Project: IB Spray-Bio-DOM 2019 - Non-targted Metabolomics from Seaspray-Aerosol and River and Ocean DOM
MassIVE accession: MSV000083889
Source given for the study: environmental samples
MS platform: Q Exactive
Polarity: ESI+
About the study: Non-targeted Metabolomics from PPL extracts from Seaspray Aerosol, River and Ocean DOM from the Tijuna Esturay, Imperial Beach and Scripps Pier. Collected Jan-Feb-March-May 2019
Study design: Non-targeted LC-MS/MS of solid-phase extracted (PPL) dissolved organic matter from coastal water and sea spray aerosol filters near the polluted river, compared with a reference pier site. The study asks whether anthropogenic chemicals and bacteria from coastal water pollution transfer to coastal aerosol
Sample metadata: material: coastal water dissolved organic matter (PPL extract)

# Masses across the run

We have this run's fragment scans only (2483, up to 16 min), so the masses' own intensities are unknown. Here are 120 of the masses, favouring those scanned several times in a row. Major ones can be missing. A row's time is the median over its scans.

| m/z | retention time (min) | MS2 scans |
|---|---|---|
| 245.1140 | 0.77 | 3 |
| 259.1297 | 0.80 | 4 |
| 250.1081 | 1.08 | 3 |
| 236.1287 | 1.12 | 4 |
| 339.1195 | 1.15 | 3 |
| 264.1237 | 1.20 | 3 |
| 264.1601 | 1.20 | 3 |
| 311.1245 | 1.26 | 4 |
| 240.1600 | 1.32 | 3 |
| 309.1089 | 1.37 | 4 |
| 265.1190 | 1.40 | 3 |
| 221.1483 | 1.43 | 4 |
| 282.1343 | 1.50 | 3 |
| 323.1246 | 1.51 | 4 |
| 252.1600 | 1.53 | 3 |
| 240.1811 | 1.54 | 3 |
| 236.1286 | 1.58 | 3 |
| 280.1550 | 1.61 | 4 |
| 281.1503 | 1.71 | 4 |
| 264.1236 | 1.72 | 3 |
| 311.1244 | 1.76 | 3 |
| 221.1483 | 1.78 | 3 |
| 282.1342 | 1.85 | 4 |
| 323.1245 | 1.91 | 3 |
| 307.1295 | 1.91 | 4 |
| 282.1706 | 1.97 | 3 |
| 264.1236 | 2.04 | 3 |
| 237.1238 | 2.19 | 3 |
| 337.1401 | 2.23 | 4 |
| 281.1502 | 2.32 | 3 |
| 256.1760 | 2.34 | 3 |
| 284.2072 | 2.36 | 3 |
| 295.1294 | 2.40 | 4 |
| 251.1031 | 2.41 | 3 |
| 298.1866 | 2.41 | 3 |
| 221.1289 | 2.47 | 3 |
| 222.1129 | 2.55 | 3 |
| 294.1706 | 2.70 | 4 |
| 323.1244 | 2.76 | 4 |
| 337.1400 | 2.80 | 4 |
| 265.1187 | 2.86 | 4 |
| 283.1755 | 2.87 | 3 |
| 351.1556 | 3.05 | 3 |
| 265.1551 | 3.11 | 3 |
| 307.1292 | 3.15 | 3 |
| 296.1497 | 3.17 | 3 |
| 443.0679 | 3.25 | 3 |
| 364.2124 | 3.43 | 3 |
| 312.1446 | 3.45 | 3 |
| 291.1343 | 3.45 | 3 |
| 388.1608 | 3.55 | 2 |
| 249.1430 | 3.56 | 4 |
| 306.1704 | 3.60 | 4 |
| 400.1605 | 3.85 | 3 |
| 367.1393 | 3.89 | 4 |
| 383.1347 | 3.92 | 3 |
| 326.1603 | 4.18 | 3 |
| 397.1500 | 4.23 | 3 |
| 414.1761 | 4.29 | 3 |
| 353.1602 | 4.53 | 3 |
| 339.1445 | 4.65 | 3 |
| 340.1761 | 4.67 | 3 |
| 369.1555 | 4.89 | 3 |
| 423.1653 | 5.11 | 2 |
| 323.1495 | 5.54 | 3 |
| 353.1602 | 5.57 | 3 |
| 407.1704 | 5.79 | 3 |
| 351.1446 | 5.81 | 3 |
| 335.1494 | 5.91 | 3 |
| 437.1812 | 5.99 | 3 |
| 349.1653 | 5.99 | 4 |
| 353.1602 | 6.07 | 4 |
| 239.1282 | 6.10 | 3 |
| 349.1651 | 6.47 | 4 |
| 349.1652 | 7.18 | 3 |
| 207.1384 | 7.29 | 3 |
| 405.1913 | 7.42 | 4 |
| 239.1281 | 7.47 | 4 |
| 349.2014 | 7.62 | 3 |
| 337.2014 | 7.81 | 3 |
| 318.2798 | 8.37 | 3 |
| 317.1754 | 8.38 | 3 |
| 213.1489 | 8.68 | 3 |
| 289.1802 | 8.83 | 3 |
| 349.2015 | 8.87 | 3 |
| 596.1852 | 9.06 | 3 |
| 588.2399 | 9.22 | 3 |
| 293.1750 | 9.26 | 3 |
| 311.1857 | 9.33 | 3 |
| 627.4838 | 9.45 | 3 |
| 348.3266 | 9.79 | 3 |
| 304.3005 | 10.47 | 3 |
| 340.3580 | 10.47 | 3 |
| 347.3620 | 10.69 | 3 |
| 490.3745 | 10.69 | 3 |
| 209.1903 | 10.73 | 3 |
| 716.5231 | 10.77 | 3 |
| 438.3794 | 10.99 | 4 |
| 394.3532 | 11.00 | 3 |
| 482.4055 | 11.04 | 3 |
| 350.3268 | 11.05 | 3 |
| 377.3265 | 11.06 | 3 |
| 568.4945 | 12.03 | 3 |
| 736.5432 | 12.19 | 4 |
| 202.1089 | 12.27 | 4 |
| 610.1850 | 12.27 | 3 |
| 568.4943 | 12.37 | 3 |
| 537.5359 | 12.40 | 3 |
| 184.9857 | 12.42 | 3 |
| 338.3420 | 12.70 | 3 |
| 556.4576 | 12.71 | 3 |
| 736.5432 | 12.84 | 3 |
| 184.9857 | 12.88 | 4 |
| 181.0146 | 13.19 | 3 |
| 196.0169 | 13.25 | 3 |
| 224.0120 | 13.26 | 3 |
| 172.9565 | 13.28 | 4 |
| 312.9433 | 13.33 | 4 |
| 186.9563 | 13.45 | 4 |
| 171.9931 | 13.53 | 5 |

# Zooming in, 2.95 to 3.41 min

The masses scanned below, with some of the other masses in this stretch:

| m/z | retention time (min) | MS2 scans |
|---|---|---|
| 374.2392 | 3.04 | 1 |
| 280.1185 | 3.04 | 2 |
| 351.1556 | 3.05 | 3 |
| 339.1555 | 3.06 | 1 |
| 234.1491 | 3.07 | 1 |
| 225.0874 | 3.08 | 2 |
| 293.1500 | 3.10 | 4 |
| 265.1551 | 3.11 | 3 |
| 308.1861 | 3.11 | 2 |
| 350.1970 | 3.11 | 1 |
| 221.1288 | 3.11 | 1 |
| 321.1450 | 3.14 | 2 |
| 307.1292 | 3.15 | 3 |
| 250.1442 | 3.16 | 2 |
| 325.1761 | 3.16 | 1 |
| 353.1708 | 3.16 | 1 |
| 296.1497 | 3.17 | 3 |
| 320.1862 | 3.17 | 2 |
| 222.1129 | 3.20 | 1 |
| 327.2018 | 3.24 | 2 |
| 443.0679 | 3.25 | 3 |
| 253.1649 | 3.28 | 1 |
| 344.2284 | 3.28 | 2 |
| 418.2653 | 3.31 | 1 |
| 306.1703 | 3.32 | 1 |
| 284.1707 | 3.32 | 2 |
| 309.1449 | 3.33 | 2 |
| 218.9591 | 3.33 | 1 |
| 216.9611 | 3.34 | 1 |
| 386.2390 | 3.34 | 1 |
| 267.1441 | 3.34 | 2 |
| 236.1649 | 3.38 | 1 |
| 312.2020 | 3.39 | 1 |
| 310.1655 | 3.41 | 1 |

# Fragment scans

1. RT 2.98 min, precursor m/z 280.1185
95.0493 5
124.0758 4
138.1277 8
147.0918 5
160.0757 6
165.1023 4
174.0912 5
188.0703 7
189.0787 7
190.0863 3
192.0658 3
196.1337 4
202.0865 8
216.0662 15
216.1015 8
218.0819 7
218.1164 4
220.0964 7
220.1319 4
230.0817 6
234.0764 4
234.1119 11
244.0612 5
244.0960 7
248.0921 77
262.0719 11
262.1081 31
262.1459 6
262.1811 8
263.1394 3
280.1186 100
Reads as calcium adduct ion (CaC11H23NO3Na+). Confidence 0.51.

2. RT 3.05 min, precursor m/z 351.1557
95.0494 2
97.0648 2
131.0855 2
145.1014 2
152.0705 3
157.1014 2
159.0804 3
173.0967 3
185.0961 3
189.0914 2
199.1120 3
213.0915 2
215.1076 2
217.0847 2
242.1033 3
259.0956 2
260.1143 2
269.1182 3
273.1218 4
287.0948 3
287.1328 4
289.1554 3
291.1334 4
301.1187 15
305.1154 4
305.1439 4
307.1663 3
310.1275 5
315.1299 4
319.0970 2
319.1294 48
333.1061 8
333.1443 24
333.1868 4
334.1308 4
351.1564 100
Ion formula probably C17H23N2O6+. Confidence 0.85.
Fragment ions: m/z 95.0494 C6H7O+; m/z 97.0648 C6H9O+; m/z 131.0855 C10H11+; m/z 145.1014 C11H13+; m/z 152.0705 C8H10NO2+; m/z 157.1014 C12H13+; m/z 159.0804 C11H11O+; m/z 173.0967 C12H13O+; m/z 185.0961 C13H13O+; m/z 189.0914 C12H13O2+; m/z 199.1120 C14H15O+; m/z 213.0915 C14H13O2+; m/z 215.1076 C14H15O2+; m/z 242.1033 C11H16NO5+; m/z 260.1143 C11H18NO6+ loss of C6H5N; m/z 289.1554 C16H21N2O3+ loss of CH2O3; m/z 301.1187 C16H17N2O4+; m/z 307.1663 C16H23N2O4+ loss of CO2; m/z 319.1294 C16H19N2O5+ loss of CH4O; m/z 333.1443 C17H21N2O5+ loss of H2O; m/z 351.1564 precursor

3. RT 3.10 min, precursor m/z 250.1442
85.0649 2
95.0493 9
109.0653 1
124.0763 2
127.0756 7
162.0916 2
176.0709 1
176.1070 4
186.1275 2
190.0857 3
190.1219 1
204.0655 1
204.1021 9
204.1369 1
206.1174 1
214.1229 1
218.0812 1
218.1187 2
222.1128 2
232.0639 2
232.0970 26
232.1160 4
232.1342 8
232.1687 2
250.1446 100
Composition C14H20NO3+; not identified further. Confidence 0.99.
Fragment ions: m/z 85.0649 C5H9O+; m/z 95.0493 C6H7O+; m/z 109.0653 C7H9O+; m/z 124.0763 C7H10NO+; m/z 127.0756 C7H11O2+; m/z 162.0916 C10H12NO+ loss of C4H8O2; m/z 176.0709 C10H10NO2+ loss of C4H10O; m/z 176.1070 C11H14NO+ loss of C3H6O2; m/z 186.1275 C13H16N+ loss of CH2O2 + H2O; m/z 190.0857 C11H12NO2+ loss of C3H8O; m/z 204.1021 C12H14NO2+ loss of C2H6O; m/z 206.1174 C12H16NO2+ loss of C2H4O; m/z 214.1229 C14H16NO+ loss of 2 H2O; m/z 218.1187 C13H16NO2+ loss of CH4O; m/z 222.1128 C12H16NO3+ loss of C2H4; m/z 232.1342 C14H18NO2+ loss of H2O; m/z 250.1446 precursor

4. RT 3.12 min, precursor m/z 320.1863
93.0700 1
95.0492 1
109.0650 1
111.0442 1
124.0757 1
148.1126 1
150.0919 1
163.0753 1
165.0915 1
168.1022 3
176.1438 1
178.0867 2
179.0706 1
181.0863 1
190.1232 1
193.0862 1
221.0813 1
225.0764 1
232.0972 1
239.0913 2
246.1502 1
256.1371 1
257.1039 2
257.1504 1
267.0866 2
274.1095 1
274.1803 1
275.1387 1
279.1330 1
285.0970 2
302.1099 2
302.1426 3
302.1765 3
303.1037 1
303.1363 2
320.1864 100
Ion formula probably C18H26NO4+. Confidence 0.85.
Fragment ions: m/z 93.0700 C7H9+; m/z 95.0492 C6H7O+; m/z 109.0650 C7H9O+; m/z 111.0442 C6H7O2+; m/z 124.0757 C7H10NO+; m/z 148.1126 C10H14N+; m/z 150.0919 C9H12NO+; m/z 163.0753 C10H11O2+; m/z 165.0915 C10H13O2+; m/z 168.1022 C9H14NO2+; m/z 176.1438 C12H18N+; m/z 178.0867 C10H12NO2+; m/z 179.0706 C10H11O3+; m/z 181.0863 C10H13O3+; m/z 190.1232 C12H16NO+; m/z 193.0862 C11H13O3+; m/z 221.0813 C12H13O4+ loss of C6H13N; m/z 232.0972 C13H14NO3+ loss of C5H12O; m/z 246.1502 C15H20NO2+ loss of C3H6O2; m/z 274.1803 C17H24NO2+ loss of CH2O2; m/z 302.1765 C18H24NO3+ loss of H2O; m/z 320.1864 precursor
Structure candidates for C18H25NO4 [M+H]+, most likely first: CC1=CC(C2CCC3N2CCCCC32CC(C)C(=O)O2)OC1=O (0.13); not listed (0.87)

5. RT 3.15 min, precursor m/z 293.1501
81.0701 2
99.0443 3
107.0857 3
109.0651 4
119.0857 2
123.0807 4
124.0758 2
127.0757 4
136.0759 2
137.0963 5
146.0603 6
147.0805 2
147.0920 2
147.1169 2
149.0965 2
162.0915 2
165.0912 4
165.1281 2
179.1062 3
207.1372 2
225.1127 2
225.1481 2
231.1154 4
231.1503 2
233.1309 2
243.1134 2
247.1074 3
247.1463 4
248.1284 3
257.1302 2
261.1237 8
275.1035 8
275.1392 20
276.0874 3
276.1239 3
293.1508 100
Ion formula probably C15H21N2O4+. A better scan would help confirm this. Confidence 0.90.
Fragment ions: m/z 81.0701 C6H9+; m/z 99.0443 C5H7O2+; m/z 107.0857 C8H11+; m/z 109.0651 C7H9O+; m/z 119.0857 C9H11+; m/z 123.0807 C8H11O+; m/z 124.0758 C7H10NO+; m/z 127.0757 C7H11O2+; m/z 136.0759 C8H10NO+; m/z 137.0963 C9H13O+; m/z 146.0603 C9H8NO+; m/z 147.0805 C10H11O+; m/z 147.0920 C9H11N2+; m/z 147.1169 C11H15+; m/z 149.0965 C10H13O+; m/z 162.0915 C10H12NO+; m/z 165.0912 C10H13O2+; m/z 165.1281 C11H17O+; m/z 179.1062 C11H15O2+; m/z 225.1127 C12H17O4+ loss of C3H4N2; m/z 225.1481 C13H21O3+ loss of C2N2O; m/z 231.1503 C14H19N2O+ loss of CH2O3; m/z 243.1134 C14H15N2O2+; m/z 247.1074 C13H15N2O3+ loss of C2H6O; m/z 248.1284 C14H18NO3+ loss of CH3NO; m/z 261.1237 C14H17N2O3+ loss of CH4O; m/z 275.1392 C15H19N2O3+ loss of H2O; m/z 276.1239 C15H18NO4+ loss of NH3; m/z 293.1508 precursor
Structure candidates for C15H20N2O4 [M+H]+, most likely first: Epiderstatin, CC1CC(C)C(O)=NC1=CC(=O)CC1CC(=O)N=C(O)C1 (0.21); CC1(C)CC(=O)C(C(=N)CC2CC(=O)NC(=O)C2)=C(O)C1 (0.04); CC1CC(C)C(O)=C(C(=N)CC2CC(=O)NC(=O)C2)C1=O (0.03); not listed (0.72)

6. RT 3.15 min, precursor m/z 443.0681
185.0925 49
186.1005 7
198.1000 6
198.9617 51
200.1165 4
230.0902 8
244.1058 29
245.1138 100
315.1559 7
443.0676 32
Candidate ion formulas, none certain: C18H20ClN2O7S+, score 0.14.

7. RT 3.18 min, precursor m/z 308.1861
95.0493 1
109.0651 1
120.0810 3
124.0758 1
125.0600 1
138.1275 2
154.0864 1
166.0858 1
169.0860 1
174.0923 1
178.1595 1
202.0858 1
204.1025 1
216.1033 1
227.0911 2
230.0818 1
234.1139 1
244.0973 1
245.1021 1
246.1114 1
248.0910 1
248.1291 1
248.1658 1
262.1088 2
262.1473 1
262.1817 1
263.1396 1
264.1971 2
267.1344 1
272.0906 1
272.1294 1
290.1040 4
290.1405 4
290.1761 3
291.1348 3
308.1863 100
Likely formula C17H25NO4 ([M+H]+, ion C17H26NO4+).

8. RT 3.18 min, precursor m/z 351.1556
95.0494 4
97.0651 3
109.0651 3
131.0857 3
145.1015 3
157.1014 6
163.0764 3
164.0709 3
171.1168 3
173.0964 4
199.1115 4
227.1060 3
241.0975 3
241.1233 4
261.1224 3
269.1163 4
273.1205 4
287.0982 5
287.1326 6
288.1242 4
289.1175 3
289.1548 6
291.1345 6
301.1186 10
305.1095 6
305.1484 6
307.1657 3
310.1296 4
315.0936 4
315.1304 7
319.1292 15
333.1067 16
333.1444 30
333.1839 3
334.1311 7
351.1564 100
Ion formula probably C17H23N2O6+. Confidence 0.85.
Fragment ions: m/z 95.0494 C6H7O+; m/z 97.0651 C6H9O+; m/z 109.0651 C7H9O+; m/z 131.0857 C10H11+; m/z 145.1015 C11H13+; m/z 157.1014 C12H13+; m/z 163.0764 C10H11O2+; m/z 164.0709 C9H10NO2+; m/z 171.1168 C13H15+; m/z 173.0964 C12H13O+; m/z 199.1115 C14H15O+; m/z 241.0975 C14H13N2O2+; m/z 241.1233 C16H17O2+; m/z 273.1205 C12H19NO6+•; m/z 288.1242 C16H18NO4+ loss of CH5NO2; m/z 289.1548 C16H21N2O3+ loss of CH2O3; m/z 291.1345 C15H19N2O4+ loss of C2H4O2; m/z 301.1186 C16H17N2O4+; m/z 307.1657 C16H23N2O4+ loss of CO2; m/z 310.1296 C15H20NO6+ loss of C2H3N; m/z 319.1292 C16H19N2O5+ loss of CH4O; m/z 333.1444 C17H21N2O5+ loss of H2O; m/z 351.1564 precursor

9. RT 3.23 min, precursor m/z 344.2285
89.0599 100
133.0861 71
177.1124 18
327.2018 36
[M+NH4]+ of C14H30O8; best candidate, uncertain: heptaethylene glycol, OCCOCCOCCOCCOCCOCCOCCO. Confidence 0.56. Class: Organooxygen compounds.
Fragment ions: m/z 89.0599 C4H9O2+; m/z 133.0861 C6H13O3+; m/z 177.1124 C8H17O4+; m/z 327.2018 C14H31O8+ loss of NH3
Structure candidates for C14H30O8 [M+NH4]+, most likely first: heptaethylene glycol, OCCOCCOCCOCCOCCOCCOCCO (0.56); not listed (0.44)

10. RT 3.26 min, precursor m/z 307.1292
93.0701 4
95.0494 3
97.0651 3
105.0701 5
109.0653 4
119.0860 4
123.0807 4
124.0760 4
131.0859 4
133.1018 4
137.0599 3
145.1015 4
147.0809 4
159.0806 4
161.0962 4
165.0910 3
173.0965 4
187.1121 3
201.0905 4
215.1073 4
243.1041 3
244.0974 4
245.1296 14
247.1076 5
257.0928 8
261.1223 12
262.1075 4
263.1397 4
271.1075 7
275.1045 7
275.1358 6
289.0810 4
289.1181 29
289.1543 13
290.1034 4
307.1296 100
Ion formula probably C15H19N2O5+. Confidence 0.89.
Fragment ions: m/z 93.0701 C7H9+; m/z 95.0494 C6H7O+; m/z 97.0651 C6H9O+; m/z 105.0701 C8H9+; m/z 109.0653 C7H9O+; m/z 119.0860 C9H11+; m/z 123.0807 C8H11O+; m/z 124.0760 C7H10NO+; m/z 131.0859 C10H11+; m/z 133.1018 C10H13+; m/z 137.0599 C8H9O2+; m/z 145.1015 C11H13+; m/z 147.0809 C10H11O+; m/z 159.0806 C11H11O+; m/z 161.0962 C11H13O+; m/z 165.0910 C10H13O2+; m/z 173.0965 C12H13O+; m/z 187.1121 C13H15O+; m/z 201.0905 C13H13O2+; m/z 215.1073 C14H15O2+ loss of CH4N2O3; m/z 244.0974 C14H14NO3+ loss of CH5NO2; m/z 245.1296 C14H17N2O2+ loss of CH2O3; m/z 247.1076 C13H15N2O3+ loss of C2H4O2; m/z 257.0928 C14H13N2O3+; m/z 262.1075 C14H16NO4+ loss of CH3NO; m/z 263.1397 C14H19N2O3+ loss of CO2; m/z 271.1075 C15H15N2O3+ loss of 2 H2O; m/z 289.1181 C15H17N2O4+ loss of H2O; m/z 290.1034 C15H16NO5+ loss of NH3; m/z 307.1296 precursor

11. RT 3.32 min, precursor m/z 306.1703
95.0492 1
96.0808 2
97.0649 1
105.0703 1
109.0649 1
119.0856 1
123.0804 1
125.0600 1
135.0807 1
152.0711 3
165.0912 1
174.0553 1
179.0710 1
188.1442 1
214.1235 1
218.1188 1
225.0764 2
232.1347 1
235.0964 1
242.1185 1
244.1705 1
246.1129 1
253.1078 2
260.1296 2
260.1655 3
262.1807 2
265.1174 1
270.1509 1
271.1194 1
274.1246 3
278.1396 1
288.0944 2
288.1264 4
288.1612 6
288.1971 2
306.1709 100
Composition C17H24NO4+; not identified further. Confidence 0.96.
Fragment ions: m/z 95.0492 C6H7O+; m/z 96.0808 C6H10N+; m/z 97.0649 C6H9O+; m/z 105.0703 C8H9+; m/z 109.0649 C7H9O+; m/z 119.0856 C9H11+; m/z 123.0804 C8H11O+; m/z 125.0600 C7H9O2+; m/z 135.0807 C9H11O+; m/z 152.0711 C8H10NO2+; m/z 165.0912 C10H13O2+; m/z 174.0553 C10H8NO2+; m/z 179.0710 C10H11O3+; m/z 188.1442 C13H18N+; m/z 214.1235 C14H16NO+ loss of C3H8O3; m/z 218.1188 C13H16NO2+ loss of C4H8O2; m/z 235.0964 C13H15O4+ loss of C4H9N; m/z 242.1185 C15H16NO2+; m/z 244.1705 C16H22NO+ loss of CH2O3; m/z 246.1129 C14H16NO3+ loss of C3H8O; m/z 260.1296 C15H18NO3+ loss of C2H6O; m/z 260.1655 C16H22NO2+ loss of CH2O2; m/z 262.1807 C16H24NO2+ loss of CO2; m/z 278.1396 C15H20NO4+ loss of C2H4; m/z 306.1709 precursor

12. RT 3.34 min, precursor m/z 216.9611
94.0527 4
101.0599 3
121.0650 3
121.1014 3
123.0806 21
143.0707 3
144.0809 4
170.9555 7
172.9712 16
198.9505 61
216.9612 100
Likely formula C6H5BrN2O2 ([M+H]+, ion C6H6BrN2O2+). Confidence 0.98.
Fragment ions: m/z 170.9555 C5H4BrN2+ loss of CH2O2; m/z 172.9712 C5H6BrN2+ loss of CO2; m/z 198.9505 C6H4BrN2O+ loss of H2O; m/z 216.9612 precursor
Structure candidates for C6H5BrN2O2 [M+H]+, most likely first: O=C(O)C=Cc1[nH]cnc1Br (in silico) (0.18); not listed (0.82)

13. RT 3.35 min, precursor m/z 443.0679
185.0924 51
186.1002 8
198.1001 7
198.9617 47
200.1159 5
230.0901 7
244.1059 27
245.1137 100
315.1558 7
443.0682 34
Candidate ion formulas, none certain: C18H20ClN2O7S+, score 0.14.

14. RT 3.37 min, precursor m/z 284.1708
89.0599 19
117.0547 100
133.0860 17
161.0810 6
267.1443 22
[M+NH4]+ of C11H22O7; best candidate, uncertain: COC(=O)COCCOCCOCCOCCO. Confidence 0.69. Class: Carboxylic acids and derivatives.
Fragment ions: m/z 89.0599 C4H9O2+; m/z 117.0547 C5H9O3+; m/z 133.0860 C6H13O3+; m/z 267.1443 C11H23O7+ loss of NH3
Structure candidates for C11H22O7 [M+NH4]+, most likely first: COC(=O)COCCOCCOCCOCCO (0.69); not listed (0.31)

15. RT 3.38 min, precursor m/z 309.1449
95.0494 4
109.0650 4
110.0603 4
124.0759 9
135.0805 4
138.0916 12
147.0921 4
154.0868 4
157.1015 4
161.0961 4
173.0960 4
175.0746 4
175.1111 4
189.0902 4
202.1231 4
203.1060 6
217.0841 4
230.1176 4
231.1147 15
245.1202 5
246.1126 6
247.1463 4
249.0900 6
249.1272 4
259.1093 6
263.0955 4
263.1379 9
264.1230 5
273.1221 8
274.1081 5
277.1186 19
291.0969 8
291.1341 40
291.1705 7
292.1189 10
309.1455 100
Ion formula probably C15H21N2O5+. Confidence 0.76.
Fragment ions: m/z 95.0494 C6H7O+; m/z 109.0650 C7H9O+; m/z 110.0603 C6H8NO+; m/z 124.0759 C7H10NO+; m/z 135.0805 C9H11O+; m/z 138.0916 C8H12NO+; m/z 147.0921 C9H11N2+; m/z 154.0868 C8H12NO2+; m/z 157.1015 C12H13+; m/z 161.0961 C11H13O+; m/z 173.0960 C12H13O+; m/z 175.1111 C12H15O+; m/z 202.1231 C13H16NO+; m/z 230.1176 C14H16NO2+ loss of CH5NO3; m/z 246.1126 C14H16NO3+ loss of CH5NO2; m/z 264.1230 C14H18NO4+ loss of CH3NO; m/z 274.1081 C15H16NO4+ loss of H2O + NH3; m/z 277.1186 C14H17N2O4+ loss of CH4O; m/z 291.1341 C15H19N2O4+ loss of H2O; m/z 292.1189 C15H18NO5+ loss of NH3; m/z 309.1455 precursor

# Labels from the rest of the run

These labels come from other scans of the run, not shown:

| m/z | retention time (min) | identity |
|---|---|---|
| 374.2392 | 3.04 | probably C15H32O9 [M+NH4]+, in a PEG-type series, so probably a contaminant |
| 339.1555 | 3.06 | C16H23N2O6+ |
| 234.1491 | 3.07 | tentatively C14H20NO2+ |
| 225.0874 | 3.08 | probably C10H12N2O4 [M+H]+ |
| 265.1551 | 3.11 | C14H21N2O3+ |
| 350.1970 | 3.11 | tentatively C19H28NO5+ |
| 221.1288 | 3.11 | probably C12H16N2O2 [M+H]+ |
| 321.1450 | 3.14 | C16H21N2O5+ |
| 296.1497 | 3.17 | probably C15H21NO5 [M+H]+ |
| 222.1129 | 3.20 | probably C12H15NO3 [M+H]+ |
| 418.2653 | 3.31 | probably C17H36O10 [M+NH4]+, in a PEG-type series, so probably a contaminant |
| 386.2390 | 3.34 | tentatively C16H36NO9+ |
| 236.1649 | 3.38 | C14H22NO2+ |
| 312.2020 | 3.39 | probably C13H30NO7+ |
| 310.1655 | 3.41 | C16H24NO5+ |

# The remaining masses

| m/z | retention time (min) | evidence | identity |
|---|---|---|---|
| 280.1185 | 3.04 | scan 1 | probably a calcium adduct ion |
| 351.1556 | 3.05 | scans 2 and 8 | tentatively C17H23N2O6+ |
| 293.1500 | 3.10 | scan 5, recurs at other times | tentatively C15H21N2O4+ (perhaps background, or a peak's tail) |
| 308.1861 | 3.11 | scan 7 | probably C17H25NO4 [M+H]+ |
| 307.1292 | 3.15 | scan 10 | tentatively C15H19N2O5+ |
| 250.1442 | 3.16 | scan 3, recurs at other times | C14H20NO3+ (perhaps background, or a peak's tail) |
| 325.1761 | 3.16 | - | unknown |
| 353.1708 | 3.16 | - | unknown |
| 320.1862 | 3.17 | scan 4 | tentatively C18H26NO4+ |
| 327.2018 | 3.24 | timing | probably [M+H]+ of the molecule that gives 344.2284 (tentatively heptaethylene glycol), usually a lab contaminant |
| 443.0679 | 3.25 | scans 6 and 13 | unknown |
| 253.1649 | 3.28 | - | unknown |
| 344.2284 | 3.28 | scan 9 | tentatively heptaethylene glycol, C14H30O8 [M+NH4]+, usually a lab contaminant |
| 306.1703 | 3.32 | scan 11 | C17H24NO4+ |
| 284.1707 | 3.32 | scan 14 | tentatively COC(=O)COCCOCCOCCOCCO, C11H22O7 [M+NH4]+, usually a lab contaminant |
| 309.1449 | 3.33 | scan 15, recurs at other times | tentatively C15H21N2O5+ (perhaps background, or a peak's tail) |
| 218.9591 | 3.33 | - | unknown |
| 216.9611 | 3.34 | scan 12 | probably C6H5BrN2O2 [M+H]+ |
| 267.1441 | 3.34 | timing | probably [M+H]+ of the molecule that gives 284.1707 (tentatively COC(=O)COCCOCCOCCOCCO), usually a lab contaminant |

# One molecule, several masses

- At 3.28 min, 2 masses probably come from one molecule, tentatively heptaethylene glycol (C14H30O8), usually a lab contaminant: 344.2284 [M+NH4]+ and 327.2018 [M+H]+.
- At 3.32 min, 2 masses probably come from one molecule, tentatively COC(=O)COCCOCCOCCOCCO (C11H22O7), usually a lab contaminant: 284.1707 [M+NH4]+ and 267.1441 [M+H]+.